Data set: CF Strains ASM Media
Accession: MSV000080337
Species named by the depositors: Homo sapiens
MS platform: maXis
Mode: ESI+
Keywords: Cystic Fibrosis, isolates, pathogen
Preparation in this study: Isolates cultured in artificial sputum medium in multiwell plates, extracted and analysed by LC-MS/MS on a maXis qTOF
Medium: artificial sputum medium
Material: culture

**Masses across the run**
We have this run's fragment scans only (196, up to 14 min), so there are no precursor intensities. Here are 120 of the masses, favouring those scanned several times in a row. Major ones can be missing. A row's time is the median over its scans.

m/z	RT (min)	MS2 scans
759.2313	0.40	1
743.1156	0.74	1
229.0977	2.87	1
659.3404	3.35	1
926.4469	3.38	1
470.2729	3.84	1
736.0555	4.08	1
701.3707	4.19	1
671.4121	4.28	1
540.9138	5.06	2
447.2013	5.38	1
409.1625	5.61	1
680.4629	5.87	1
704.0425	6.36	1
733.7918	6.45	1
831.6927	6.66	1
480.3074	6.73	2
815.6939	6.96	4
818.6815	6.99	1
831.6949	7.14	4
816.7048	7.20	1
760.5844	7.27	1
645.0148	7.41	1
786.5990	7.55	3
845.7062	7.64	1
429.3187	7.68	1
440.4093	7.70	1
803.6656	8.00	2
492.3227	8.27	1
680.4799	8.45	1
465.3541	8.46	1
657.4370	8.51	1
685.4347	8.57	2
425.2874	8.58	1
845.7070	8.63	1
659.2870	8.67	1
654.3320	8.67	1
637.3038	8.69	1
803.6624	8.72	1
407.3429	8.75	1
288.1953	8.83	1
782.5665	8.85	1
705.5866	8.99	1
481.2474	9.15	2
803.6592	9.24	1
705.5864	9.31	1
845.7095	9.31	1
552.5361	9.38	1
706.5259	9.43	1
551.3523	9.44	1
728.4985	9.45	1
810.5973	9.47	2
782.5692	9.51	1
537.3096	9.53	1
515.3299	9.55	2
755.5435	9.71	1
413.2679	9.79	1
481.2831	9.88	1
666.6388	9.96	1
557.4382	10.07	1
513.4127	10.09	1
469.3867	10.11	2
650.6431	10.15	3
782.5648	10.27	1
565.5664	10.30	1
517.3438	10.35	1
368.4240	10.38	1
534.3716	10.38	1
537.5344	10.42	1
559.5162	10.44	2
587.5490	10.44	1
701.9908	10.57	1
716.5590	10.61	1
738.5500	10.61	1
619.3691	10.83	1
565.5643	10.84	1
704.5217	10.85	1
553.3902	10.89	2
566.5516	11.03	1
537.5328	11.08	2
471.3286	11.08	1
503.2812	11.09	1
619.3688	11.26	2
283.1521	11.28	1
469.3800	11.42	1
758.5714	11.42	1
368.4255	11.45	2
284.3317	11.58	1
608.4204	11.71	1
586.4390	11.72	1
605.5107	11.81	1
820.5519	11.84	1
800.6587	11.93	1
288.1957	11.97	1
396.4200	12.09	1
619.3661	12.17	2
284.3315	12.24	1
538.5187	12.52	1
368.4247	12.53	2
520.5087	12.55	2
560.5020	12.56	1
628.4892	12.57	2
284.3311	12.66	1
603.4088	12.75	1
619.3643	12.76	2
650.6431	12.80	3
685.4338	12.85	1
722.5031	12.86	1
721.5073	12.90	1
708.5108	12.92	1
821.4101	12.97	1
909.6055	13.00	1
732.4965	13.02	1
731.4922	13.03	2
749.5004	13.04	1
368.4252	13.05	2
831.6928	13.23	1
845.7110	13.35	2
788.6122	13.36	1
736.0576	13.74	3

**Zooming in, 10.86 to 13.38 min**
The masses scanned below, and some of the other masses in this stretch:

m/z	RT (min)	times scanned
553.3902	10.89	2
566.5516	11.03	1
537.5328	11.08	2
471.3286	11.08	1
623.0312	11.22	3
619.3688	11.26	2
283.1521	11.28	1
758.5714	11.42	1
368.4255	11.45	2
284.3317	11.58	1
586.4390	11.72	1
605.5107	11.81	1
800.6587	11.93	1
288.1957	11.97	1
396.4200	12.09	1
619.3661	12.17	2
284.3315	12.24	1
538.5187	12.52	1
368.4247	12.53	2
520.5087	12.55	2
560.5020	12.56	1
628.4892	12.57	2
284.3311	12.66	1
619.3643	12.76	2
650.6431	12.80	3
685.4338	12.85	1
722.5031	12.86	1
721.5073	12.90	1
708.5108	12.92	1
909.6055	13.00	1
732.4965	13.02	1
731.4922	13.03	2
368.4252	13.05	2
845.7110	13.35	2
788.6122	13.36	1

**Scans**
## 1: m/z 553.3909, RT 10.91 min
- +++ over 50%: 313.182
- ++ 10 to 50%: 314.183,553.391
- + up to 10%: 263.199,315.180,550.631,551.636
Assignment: Ion C30H58NaO5S+, likely [M+Na]+ of C30H58O5S; structure open.
Candidates for C30H58O5S [M+Na]+, with the chance of each:
- Didodecyl 3,3'-sulphinylbispropionate, CCCCCCCCCCCCOC(=O)CC[S+]([O-])CCC(=O)OCCCCCCCCCCCC, p=37%
- something else, p=63%

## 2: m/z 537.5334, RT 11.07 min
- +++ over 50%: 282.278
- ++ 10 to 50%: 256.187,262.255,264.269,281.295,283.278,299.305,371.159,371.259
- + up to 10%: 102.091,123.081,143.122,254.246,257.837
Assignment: Tentative composition C34H69N2O2+. This scan alone may not settle the call.
Peak formulas, by exact mass:
- m/z 102.091 C5H12NO+
- m/z 123.081 C8H11O+
- m/z 254.246 C16H32NO+
- m/z 262.255 C18H32N+
- m/z 264.269 C18H34N+
- m/z 281.295 C18H37N2+
- m/z 282.278 C18H36NO+
- m/z 299.305 C18H39N2O+
Candidates for C34H68N2O2 [M+H]+, with the chance of each:
- N-[2-(hexadecanoylamino)ethyl]hexadecanamide, CCCCCCCCCCCCCCCC(=O)NCCNC(=O)CCCCCCCCCCCCCCC, p=15%
- something else, p=85%

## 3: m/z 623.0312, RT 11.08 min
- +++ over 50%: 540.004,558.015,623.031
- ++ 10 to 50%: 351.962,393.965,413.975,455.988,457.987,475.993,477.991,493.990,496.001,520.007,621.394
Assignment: Neutral losses: C5H7NO3 to 493.990.

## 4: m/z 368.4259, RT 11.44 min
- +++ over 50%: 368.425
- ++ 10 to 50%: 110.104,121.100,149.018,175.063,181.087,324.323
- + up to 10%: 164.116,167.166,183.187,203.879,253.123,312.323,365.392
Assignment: Tentative composition C25H54N+. This scan alone may not settle the call.

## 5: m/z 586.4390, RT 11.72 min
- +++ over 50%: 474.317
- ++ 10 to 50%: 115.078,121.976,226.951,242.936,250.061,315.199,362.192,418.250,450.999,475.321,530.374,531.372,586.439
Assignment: Tentative composition C38H56N3O2+. This scan alone may not settle the call. Much of the strong signal is not assigned to this ion.

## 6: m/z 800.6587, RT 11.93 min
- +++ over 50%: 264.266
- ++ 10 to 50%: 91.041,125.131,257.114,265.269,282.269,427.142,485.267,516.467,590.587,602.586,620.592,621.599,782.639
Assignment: Likely the lipid HexCer 40:1;O3 (C46H89NO9, [M+H]+).
Peak formulas, by exact mass:
- m/z 125.131 C9H17+
- m/z 264.266 C18H34N+
- m/z 590.587 C39H76NO2+
- m/z 602.586 C40H76NO2+
- m/z 621.599 C44H77O+

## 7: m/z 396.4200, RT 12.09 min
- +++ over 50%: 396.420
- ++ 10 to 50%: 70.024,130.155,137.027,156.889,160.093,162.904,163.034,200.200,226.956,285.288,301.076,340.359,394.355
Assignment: Tentative composition C26H54NO+. This scan alone may not settle the call.

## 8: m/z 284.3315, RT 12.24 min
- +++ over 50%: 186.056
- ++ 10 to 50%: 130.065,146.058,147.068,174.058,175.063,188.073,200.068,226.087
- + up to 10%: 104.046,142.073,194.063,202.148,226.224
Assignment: Tentative composition C19H42N+. Much of the strong signal is not assigned to this ion.

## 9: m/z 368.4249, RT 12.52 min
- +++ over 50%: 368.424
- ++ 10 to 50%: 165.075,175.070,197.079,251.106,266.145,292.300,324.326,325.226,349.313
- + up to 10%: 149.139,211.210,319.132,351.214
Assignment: Tentative composition C25H54N+. This scan alone may not settle the call. Much of the strong signal is not assigned to this ion.

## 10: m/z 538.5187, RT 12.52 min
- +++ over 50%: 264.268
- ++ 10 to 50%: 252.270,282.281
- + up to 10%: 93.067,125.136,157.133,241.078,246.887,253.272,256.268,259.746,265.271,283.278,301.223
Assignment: The fragments point to ceramide: Cer 18:1;O2/16:0, C34H67NO3, [M+H]+.
Peak formulas, by exact mass:
- m/z 252.270 C17H34N+
- m/z 264.268 C18H34N+
- m/z 282.281 C18H36NO+

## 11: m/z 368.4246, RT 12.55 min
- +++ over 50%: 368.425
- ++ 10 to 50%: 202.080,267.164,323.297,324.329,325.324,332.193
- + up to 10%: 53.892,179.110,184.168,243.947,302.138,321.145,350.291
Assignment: Tentative composition C25H54N+. This scan alone may not settle the call.

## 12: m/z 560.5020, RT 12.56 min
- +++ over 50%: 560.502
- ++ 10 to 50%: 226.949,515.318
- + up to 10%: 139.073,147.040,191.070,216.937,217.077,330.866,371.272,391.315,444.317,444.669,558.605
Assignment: Appears at about the same time as scan 10, and together they fit one molecule, C34H67NO3, as [M+H]+ there and [M+Na]+ here. That would make the ion C34H67NNaO3+.

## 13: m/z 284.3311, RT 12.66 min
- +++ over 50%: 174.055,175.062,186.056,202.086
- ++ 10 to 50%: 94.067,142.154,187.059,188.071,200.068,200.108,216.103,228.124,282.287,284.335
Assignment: Tentative composition C19H42N+. Much of the strong signal is not assigned to this ion.

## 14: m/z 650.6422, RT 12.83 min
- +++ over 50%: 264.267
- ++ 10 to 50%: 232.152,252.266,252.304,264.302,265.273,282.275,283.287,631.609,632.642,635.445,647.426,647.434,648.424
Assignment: Ion C42H84NO3+, likely [M+H]+ of C42H83NO3; structure open. Much of the strong signal is not assigned to this ion.

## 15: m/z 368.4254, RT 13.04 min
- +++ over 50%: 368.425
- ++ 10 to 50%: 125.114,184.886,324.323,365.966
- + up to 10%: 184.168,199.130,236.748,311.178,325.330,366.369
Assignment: Tentative composition C25H54N+.

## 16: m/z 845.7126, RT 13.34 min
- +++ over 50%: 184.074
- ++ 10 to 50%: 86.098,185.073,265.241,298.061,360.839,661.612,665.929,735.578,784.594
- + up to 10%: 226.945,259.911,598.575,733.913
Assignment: Likely the lipid PC O-40:2 (C48H94NO7P, [M+NH4]+).
Peak formulas, by exact mass:
- m/z 86.098 C5H12N+
- m/z 184.074 C5H15NO4P+
- m/z 598.575 C37H76NO4+

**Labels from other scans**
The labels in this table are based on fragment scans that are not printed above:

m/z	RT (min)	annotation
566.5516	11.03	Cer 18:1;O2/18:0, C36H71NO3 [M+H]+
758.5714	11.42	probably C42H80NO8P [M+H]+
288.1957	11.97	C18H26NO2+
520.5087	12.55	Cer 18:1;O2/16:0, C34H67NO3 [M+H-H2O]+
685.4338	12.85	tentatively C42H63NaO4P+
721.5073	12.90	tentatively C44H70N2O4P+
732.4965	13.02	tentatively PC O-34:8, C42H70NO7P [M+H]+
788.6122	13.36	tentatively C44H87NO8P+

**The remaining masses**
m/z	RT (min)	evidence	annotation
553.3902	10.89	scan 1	probably C30H58O5S [M+Na]+
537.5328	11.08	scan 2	tentatively C34H69N2O2+
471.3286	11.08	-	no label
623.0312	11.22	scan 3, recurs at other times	no label (perhaps background, or a peak's tail)
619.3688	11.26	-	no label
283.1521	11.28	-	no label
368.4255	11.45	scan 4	tentatively C25H54N+
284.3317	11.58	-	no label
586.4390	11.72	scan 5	tentatively C38H56N3O2+ (the spectrum may be mixed)
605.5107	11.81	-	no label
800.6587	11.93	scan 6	likely HexCer 40:1;O3, C46H89NO9 [M+H]+
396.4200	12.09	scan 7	tentatively C26H54NO+
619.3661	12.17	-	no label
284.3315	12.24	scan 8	tentatively C19H42N+ (the spectrum may be mixed)
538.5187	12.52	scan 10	Cer 18:1;O2/16:0, C34H67NO3 [M+H]+
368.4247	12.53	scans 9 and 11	tentatively C25H54N+ (the spectrum may be mixed)
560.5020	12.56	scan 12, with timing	probably [M+Na]+ of the molecule that gives 538.5187 (Cer 18:1;O2/16:0)
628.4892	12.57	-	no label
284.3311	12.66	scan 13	tentatively C19H42N+ (the spectrum may be mixed)
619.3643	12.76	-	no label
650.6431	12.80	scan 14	probably C42H83NO3 [M+H]+ (the spectrum may be mixed)
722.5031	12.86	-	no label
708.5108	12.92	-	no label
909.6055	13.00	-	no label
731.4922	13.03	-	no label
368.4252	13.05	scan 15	tentatively C25H54N+
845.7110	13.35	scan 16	likely PC O-40:2, C48H94NO7P [M+NH4]+

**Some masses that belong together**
- At 12.52 min, 2 masses probably come from one molecule, Cer 18:1;O2/16:0 (C34H67NO3): 538.5187 [M+H]+ and 560.5020 [M+Na]+.